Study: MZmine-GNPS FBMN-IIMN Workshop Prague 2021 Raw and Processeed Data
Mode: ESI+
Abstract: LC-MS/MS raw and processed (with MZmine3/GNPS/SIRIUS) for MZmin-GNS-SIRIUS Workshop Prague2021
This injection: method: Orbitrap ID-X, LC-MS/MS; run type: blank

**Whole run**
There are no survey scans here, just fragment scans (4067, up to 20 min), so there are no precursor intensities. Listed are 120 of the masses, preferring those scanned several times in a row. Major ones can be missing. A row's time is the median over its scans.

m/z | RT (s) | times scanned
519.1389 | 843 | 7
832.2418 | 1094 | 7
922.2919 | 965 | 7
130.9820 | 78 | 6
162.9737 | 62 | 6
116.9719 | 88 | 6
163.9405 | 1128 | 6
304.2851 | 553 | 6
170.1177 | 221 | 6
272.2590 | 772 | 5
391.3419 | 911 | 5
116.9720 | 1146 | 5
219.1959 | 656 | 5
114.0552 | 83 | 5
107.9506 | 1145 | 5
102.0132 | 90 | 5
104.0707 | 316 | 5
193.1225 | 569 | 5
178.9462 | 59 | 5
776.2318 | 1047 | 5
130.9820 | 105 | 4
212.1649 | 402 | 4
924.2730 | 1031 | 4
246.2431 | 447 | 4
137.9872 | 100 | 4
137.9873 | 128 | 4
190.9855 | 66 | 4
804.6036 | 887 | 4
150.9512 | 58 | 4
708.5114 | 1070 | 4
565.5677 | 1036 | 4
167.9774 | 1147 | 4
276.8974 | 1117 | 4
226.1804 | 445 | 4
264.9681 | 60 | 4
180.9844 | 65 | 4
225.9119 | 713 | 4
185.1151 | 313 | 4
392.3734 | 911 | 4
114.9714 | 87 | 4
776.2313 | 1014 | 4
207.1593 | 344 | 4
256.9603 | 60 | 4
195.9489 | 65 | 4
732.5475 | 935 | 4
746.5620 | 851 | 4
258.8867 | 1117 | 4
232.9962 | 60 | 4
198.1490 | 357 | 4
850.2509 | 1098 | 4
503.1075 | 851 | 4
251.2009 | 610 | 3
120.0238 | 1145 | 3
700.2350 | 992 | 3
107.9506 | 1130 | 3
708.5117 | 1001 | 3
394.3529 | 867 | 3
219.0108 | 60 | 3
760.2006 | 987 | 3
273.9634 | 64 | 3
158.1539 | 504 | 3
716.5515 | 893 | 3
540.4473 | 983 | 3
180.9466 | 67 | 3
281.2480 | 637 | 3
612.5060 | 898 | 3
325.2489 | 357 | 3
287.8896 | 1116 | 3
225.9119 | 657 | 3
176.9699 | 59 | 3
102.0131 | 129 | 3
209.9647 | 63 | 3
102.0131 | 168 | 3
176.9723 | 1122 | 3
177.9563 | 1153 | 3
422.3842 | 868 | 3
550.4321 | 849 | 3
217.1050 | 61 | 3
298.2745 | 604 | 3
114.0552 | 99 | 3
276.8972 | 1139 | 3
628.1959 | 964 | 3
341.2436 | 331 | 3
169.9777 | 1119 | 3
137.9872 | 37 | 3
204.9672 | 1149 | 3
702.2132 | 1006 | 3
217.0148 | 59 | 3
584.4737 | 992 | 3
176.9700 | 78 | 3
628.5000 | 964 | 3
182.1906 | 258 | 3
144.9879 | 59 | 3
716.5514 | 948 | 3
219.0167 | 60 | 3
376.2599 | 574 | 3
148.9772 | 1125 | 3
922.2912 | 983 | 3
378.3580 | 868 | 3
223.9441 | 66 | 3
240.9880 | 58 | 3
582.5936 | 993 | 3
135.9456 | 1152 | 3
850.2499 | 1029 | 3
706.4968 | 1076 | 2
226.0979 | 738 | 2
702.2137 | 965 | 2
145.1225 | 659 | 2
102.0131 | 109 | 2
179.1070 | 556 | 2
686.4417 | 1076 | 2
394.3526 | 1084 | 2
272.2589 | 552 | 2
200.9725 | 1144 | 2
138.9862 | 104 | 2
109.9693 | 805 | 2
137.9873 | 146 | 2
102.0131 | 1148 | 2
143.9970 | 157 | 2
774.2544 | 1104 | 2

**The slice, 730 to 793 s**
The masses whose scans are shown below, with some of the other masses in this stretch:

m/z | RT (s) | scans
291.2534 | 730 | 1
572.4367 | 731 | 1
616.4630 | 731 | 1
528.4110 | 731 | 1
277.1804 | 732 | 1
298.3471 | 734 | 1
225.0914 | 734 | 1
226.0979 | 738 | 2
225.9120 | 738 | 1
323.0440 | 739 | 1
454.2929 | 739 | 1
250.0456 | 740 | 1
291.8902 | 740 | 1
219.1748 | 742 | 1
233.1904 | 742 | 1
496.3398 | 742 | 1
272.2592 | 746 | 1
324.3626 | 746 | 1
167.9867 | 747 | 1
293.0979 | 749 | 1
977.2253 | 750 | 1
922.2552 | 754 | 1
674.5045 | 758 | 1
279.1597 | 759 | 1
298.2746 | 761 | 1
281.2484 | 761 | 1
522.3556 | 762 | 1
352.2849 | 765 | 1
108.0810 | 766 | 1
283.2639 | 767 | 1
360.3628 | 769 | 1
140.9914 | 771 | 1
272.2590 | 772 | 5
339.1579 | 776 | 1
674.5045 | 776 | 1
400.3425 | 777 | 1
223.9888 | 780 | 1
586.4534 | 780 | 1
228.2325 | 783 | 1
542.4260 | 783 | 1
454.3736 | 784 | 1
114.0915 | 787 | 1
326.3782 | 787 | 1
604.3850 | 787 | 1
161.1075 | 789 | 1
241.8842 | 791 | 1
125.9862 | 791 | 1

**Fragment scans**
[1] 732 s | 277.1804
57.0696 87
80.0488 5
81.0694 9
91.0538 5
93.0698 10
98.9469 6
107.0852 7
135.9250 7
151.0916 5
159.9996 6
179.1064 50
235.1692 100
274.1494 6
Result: Likely formula C17H24O3 ([M+H]+, ion C17H25O3+).
Assigned peaks:
  235.1692 C15H23O2+ (C2H2O lost)
  179.1064 C11H15O2+ (C6H10O lost)
  107.0852 C8H11+
  93.0698 C7H9+
  91.0538 C7H7+
  81.0694 C6H9+
  57.0696 C4H9+
Structure candidates for C17H24O3 [M+H]+, most likely first:
  0.38 (2,6-ditert-butyl-4-formylphenyl) acetate, CC(=O)Oc1c(C(C)(C)C)cc(C=O)cc1C(C)(C)C
  0.05 (2,4-ditert-butyl-6-formylphenyl) acetate, CC(=O)Oc1c(C=O)cc(C(C)(C)C)cc1C(C)(C)C
  0.03 (3,6-ditert-butyl-2-formylphenyl) acetate, CC(=O)Oc1c(C(C)(C)C)ccc(C(C)(C)C)c1C=O
  0.03 CC(=O)OC=C1C=C(C(C)(C)C)C(=O)C(C(C)(C)C)=C1
  0.51 not listed

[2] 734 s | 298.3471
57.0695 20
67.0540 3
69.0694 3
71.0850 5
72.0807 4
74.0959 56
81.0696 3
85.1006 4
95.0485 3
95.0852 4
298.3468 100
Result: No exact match. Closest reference: cetrimonium, CCCCCCCCCCCCCCCC[N+](C)(C)C ([M]+ 284.3312), shifted by +14.0157 (+CH2). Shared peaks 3, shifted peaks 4. That gives C20H44N+. Probably one more CH2 (methylated form or homolog); the site is not known. The formula is firmer than the structure.
Assigned peaks:
  298.3468 C20H44N+ (precursor)
  85.1006 C6H13+
  74.0959 C4H12N+
  72.0807 C4H10N+
  71.0850 C5H11+
  69.0694 C5H9+
  57.0695 C4H9+

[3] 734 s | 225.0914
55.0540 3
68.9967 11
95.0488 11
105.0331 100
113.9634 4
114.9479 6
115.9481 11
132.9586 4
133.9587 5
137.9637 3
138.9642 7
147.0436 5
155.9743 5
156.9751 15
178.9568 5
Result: Likely formula C15H12O2 ([M+H]+, ion C15H13O2+).
Assigned peaks:
  147.0436 C9H7O2+ (C6H6 lost)
  105.0331 C7H5O+
  95.0488 C6H7O+
  68.9967 C3HO2+
Structure candidates for C15H12O2 [M+H]+, most likely first:
  0.35 Dibenzoylmethane, O=C(CC(=O)c1ccccc1)c1ccccc1
  0.07 4-Hydroxychalcone, O=C(C=Cc1ccc(O)cc1)c1ccccc1
  0.04 phenyl-(3-phenyloxiran-2-yl)methanone, O=C(c1ccccc1)C1OC1c1ccccc1
  0.54 not listed

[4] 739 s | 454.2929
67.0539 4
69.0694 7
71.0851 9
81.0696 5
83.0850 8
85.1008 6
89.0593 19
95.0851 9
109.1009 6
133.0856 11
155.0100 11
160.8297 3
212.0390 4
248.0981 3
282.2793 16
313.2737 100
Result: Level 3: LPE 16:0 | C21H44NO7P | [M+H]+.
Assigned peaks:
  313.2737 C19H37O3+
  282.2793 C18H36NO+
  155.0100 C3H8O5P+
  133.0856 C6H13O3+
  109.1009 C8H13+
  95.0851 C7H11+
  89.0593 C4H9O2+
  85.1008 C6H13+
  83.0850 C6H11+
  81.0696 C6H9+
  71.0851 C5H11+
  69.0694 C5H9+

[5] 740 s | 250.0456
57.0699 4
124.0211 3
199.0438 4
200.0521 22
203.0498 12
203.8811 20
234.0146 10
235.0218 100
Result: Likely formula C13H12ClNS ([M+H]+, ion C13H13ClNS+).
Assigned peaks:
  235.0218 C12H10ClNS+•
  203.0498 C12H10ClN+•
  200.0521 C12H10NS+ (CH3Cl lost)

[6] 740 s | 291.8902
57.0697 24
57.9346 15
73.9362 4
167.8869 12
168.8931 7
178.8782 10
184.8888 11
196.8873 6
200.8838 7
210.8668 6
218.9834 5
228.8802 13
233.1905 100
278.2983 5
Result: Reads as inorganic or metal-containing ion.

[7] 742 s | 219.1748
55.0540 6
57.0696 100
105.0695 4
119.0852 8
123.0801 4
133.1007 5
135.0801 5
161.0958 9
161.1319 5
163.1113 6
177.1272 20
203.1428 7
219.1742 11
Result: Composition C15H23O+; not identified further.
Assigned peaks:
  219.1742 C15H23O+ (precursor)
  203.1428 C14H19O+ (CH4 lost)
  177.1272 C12H17O+ (C3H6 lost)
  163.1113 C11H15O+ (C4H8 lost)
  161.1319 C12H17+ (C3H6O lost)
  161.0958 C11H13O+ (C4H10 lost)
  135.0801 C9H11O+ (C6H12 lost)
  133.1007 C10H13+ (C5H10O lost)
  119.0852 C9H11+
  105.0695 C8H9+
  57.0696 C4H9+
  55.0540 C4H7+
Structure candidates for C15H22O [M+H]+, most likely first:
  0.17 C=C1C=C(C(C)(C)C)C(=O)C(C(C)(C)C)=C1
  0.05 3,5-Di-tert-butylbenzaldehyde, CC(C)(C)c1cc(C=O)cc(C(C)(C)C)c1
  0.78 not listed

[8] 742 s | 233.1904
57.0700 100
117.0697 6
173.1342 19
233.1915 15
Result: Composition C16H25O+; not identified further.
Assigned peaks:
  233.1915 C16H25O+ (precursor)
  117.0697 C9H9+
  57.0700 C4H9+

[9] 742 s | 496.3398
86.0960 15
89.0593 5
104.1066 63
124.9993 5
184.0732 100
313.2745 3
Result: Fragments are those of a lysophosphatidylcholine. Mass fits LPC 16:0, C24H50NO7P, as [M+H]+.
Assigned peaks:
  184.0732 C5H15NO4P+
  124.9993 C2H6O4P+
  104.1066 C5H14NO+
  86.0960 C5H12N+

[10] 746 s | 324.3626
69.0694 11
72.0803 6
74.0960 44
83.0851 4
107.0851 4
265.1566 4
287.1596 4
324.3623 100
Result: Composition C22H46N+; not identified further. Class: Organonitrogen compounds.
Assigned peaks:
  324.3623 C22H46N+ (precursor)
  83.0851 C6H11+
  74.0960 C4H12N+
  72.0803 C4H10N+
  69.0694 C5H9+

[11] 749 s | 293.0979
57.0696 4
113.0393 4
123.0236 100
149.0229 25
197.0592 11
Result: Likely formula C19H13FO2 ([M+H]+, ion C19H14FO2+).
Assigned peaks:
  197.0592 C13H9O2+ (C6H5F lost)
  123.0236 C7H4FO+
Structure candidates for C19H13FO2 [M+H]+, most likely first:
  0.13 (2-fluorophenyl)-(4-phenoxyphenyl)methanone, O=C(c1ccc(Oc2ccccc2)cc1)c1ccccc1F
  0.05 (4-fluorophenyl)-(4-phenoxyphenyl)methanone, O=C(c1ccc(F)cc1)c1ccc(Oc2ccccc2)cc1
  0.82 not listed

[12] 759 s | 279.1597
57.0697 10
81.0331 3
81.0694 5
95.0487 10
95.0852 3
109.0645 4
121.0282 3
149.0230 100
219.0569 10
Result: [M+H]+ of C16H22O4; probably Dibutyl phthalate, CCCCOC(=O)c1ccccc1C(=O)OCCCC or a near isomer. Class: Benzene and substituted derivatives.
Assigned peaks:
  149.0230 C8H5O3+
  95.0487 C6H7O+
  81.0694 C6H9+
  57.0697 C4H9+

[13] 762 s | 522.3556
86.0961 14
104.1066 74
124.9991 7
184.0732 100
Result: [M+H]+ of LPC 18:1, C26H52NO7P (rule-based lipid annotation). Double-bond position and branching are not determined.
Assigned peaks:
  184.0732 C5H15NO4P+
  124.9991 C2H6O4P+
  104.1066 C5H14NO+
  86.0961 C5H12N+

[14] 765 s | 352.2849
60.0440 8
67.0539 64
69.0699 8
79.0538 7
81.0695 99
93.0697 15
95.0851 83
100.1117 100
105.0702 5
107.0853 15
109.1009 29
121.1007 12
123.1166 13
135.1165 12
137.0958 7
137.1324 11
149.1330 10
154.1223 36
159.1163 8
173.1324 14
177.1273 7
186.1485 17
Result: Composition C21H38NO3+; not identified further.
Assigned peaks:
  186.1485 C10H20NO2+
  177.1273 C12H17O+
  173.1324 C13H17+
  159.1163 C12H15+
  154.1223 C9H16NO+
  149.1330 C11H17+
  137.1324 C10H17+
  137.0958 C9H13O+
  135.1165 C10H15+
  123.1166 C9H15+
  121.1007 C9H13+
  109.1009 C8H13+
  107.0853 C8H11+
  105.0702 C8H9+
  100.1117 C6H14N+
  95.0851 C7H11+
  93.0697 C7H9+
  81.0695 C6H9+
  79.0538 C6H7+
  69.0699 C5H9+
  67.0539 C5H7+
  60.0440 C2H6NO+

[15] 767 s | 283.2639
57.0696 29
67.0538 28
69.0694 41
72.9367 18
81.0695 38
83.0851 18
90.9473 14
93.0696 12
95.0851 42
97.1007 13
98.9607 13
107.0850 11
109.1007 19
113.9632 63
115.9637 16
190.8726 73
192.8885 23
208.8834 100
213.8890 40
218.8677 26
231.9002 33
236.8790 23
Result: Unassigned.

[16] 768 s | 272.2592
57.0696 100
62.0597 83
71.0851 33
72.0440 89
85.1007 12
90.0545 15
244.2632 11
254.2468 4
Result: Level 3: NAE 14:0 | C16H33NO2 | [M+H]+.
Assigned peaks:
  244.2632 C15H34NO+ (CO lost)
  90.0545 C3H8NO2+
  85.1007 C6H13+
  72.0440 C3H6NO+
  71.0851 C5H11+
  62.0597 C2H8NO+
  57.0696 C4H9+

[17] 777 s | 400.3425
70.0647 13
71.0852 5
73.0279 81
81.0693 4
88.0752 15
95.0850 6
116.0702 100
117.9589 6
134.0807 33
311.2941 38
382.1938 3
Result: Composition C23H46NO4+; not identified further. Class: Fatty Acyls.
Assigned peaks:
  311.2941 C20H39O2+ (C3H7NO2 lost)
  134.0807 C5H12NO3+
  116.0702 C5H10NO2+
  95.0850 C7H11+
  88.0752 C4H10NO+
  73.0279 C3H5O2+
  71.0852 C5H11+
  70.0647 C4H8N+

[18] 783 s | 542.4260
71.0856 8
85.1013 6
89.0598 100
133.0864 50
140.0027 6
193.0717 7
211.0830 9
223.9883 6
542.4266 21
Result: [M+NH4]+ of C27H56O9; a weak lead is CCCCCCCCCCCOCCOCCOCCOCCOCCOCCOCCOCCO or something close to it.
Assigned peaks:
  542.4266 C27H60NO9+ (precursor)
  133.0864 C6H13O3+
  89.0598 C4H9O2+
  85.1013 C6H13+
  71.0856 C5H11+

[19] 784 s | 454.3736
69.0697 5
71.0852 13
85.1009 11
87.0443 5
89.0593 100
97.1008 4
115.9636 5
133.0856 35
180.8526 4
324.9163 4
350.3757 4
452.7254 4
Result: [M+NH4]+ of C23H48O7; a weak lead is CCCCCCCCCCCOCCOCCOCCOCCOCCOCCO or something close to it.
Assigned peaks:
  133.0856 C6H13O3+
  89.0593 C4H9O2+
  87.0443 C4H7O2+
  85.1009 C6H13+
  71.0852 C5H11+
  69.0697 C5H9+

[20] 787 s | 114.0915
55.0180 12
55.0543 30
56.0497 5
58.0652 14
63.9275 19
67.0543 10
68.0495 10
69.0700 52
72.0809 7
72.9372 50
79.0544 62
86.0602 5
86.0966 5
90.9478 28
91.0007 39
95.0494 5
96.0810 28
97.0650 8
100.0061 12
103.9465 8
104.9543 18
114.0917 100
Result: Likely formula C6H11NO ([M+H]+, ion C6H12NO+).
Assigned peaks:
  114.0917 C6H12NO+ (precursor)
  97.0650 C6H9O+ (NH3 lost)
  96.0810 C6H10N+ (H2O lost)
  86.0966 C5H12N+ (CO lost)
  86.0602 C4H8NO+ (C2H4 lost)
  79.0544 C6H7+ (H2O + NH3 lost)
  72.0809 C4H10N+ (C2H2O lost)
  69.0700 C5H9+ (CH3NO lost)
  68.0495 C4H6N+ (C2H6O lost)
  67.0543 C5H7+ (CH5NO lost)
  58.0652 C3H8N+ (C3H4O lost)
  56.0497 C3H6N+ (C3H6O lost)
  55.0543 C4H7+ (C2H5NO lost)
  55.0180 C3H3O+ (C3H9N lost)
Structure candidates, most likely first:
  0.12 Caprolactam, OC1=NCCCCC1 as [M+H]+
  0.04 Aminocaproic acid, NCCCCCC(=O)O as [M+H-H2O]+
  0.04 Leucine, CC(C)CC(N)C(=O)O as [M+H-H2O]+
  0.03 3-iminohexan-2-one, CCCC(=N)C(C)=O as [M+H]+
  0.77 not listed

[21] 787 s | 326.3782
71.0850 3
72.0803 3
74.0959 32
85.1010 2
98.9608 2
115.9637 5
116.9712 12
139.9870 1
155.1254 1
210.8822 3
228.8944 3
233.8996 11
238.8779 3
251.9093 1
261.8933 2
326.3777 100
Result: Ion formula probably C22H48N+.

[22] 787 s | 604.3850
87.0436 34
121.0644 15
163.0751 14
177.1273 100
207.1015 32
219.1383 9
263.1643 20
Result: [M+NH4]+ of C34H50O8, probably Cc1cc(CCC(=O)OCCOCCOCCOC(=O)CCc2cc(C)c(O)c(C(C)(C)C)c2)cc(C(C)(C)C)c1O.
Assigned peaks:
  263.1643 C16H23O3+ (*CCOC(=O)CCc1cc(C)c(O)c(C(C)(C)C)c1)
  219.1383 C14H19O2+ (*C(=O)CCc1cc(C)c(O)c(C(C)(C)C)c1)
  207.1015 C12H15O3+
  177.1273 C12H17O+ (*Cc1cc(C)c(O)c(C(C)(C)C)c1)
  163.0751 C10H11O2+
  121.0644 C8H9O+
  87.0436 C4H7O2+
Structure candidates for C34H50O8 [M+NH4]+, most likely first:
  0.85 Cc1cc(CCC(=O)OCCOCCOCCOC(=O)CCc2cc(C)c(O)c(C(C)(C)C)c2)cc(C(C)(C)C)c1O
  0.15 not listed

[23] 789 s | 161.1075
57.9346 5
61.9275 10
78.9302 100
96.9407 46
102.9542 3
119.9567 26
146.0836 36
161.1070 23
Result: Likely formula C10H12N2 ([M+H]+, ion C10H13N2+). Much of the strong signal is not assigned to this ion.

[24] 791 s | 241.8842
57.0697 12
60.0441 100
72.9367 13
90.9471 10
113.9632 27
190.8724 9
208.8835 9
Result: Reads as inorganic or metal-containing ion.

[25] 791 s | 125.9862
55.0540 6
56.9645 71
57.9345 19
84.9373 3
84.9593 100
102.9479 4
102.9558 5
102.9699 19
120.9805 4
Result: Reads as inorganic or metal-containing ion.

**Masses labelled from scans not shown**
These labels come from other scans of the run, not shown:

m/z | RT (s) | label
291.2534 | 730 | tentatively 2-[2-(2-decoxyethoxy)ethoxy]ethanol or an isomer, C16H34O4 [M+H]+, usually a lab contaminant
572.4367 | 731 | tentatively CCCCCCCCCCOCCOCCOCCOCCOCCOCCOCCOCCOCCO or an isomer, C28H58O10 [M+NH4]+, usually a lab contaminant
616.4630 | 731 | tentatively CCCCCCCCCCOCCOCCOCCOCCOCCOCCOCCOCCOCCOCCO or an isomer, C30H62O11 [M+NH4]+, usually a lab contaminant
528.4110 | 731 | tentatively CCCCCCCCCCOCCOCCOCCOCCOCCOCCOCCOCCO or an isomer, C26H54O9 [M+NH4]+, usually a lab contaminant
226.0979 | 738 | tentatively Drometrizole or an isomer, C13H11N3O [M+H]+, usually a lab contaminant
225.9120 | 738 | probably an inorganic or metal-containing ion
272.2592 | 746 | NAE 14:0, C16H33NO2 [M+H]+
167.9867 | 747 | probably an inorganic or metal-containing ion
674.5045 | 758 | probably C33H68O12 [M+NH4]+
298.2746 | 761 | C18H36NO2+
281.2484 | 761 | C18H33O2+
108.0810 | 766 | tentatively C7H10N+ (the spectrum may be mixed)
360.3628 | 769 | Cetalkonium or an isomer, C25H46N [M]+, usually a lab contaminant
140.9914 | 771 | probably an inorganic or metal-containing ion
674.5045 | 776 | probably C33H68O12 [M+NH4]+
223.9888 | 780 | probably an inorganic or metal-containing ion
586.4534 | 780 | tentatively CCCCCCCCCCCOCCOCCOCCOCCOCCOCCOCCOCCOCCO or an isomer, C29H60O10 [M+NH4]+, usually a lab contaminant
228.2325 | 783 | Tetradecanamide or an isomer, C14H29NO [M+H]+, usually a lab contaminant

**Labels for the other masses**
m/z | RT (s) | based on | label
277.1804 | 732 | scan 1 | probably C17H24O3 [M+H]+
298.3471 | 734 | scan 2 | C20H44N+
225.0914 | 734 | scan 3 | probably C15H12O2 [M+H]+
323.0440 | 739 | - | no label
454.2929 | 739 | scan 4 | LPE 16:0, C21H44NO7P [M+H]+
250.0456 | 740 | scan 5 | probably C13H12ClNS [M+H]+
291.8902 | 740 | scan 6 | probably an inorganic or metal-containing ion
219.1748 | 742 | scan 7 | C15H23O+
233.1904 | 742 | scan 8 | C16H25O+
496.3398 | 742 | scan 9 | LPC 16:0, C24H50NO7P [M+H]+
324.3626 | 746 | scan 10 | C22H46N+
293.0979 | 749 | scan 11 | probably C19H13FO2 [M+H]+
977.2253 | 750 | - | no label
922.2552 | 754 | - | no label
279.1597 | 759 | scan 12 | likely Dibutyl phthalate or an isomer, C16H22O4 [M+H]+, usually a lab contaminant
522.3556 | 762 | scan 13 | LPC 18:1, C26H52NO7P [M+H]+
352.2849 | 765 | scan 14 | C21H38NO3+
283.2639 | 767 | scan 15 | no label
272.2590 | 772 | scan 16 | NAE 14:0, C16H33NO2 [M+H]+
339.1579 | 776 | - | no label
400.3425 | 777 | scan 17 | C23H46NO4+
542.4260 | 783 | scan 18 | tentatively CCCCCCCCCCCOCCOCCOCCOCCOCCOCCOCCOCCO or an isomer, C27H56O9 [M+NH4]+, usually a lab contaminant
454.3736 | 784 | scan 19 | tentatively CCCCCCCCCCCOCCOCCOCCOCCOCCOCCO or an isomer, C23H48O7 [M+NH4]+, usually a lab contaminant
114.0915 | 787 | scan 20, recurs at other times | probably C6H11NO [M+H]+ (perhaps background, or a peak's tail)
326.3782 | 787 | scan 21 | tentatively C22H48N+
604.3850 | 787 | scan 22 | likely Cc1cc(CCC(=O)OCCOCCOCCOC(=O)CCc2cc(C)c(O)c(C(C)(C)C)c2)cc(C(C)(C)C)c1O, C34H50O8 [M+NH4]+, usually a lab contaminant
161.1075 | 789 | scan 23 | probably C10H12N2 [M+H]+ (the spectrum may be mixed)
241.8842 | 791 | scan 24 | probably an inorganic or metal-containing ion
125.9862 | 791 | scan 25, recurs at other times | probably an inorganic or metal-containing ion (perhaps background, or a peak's tail)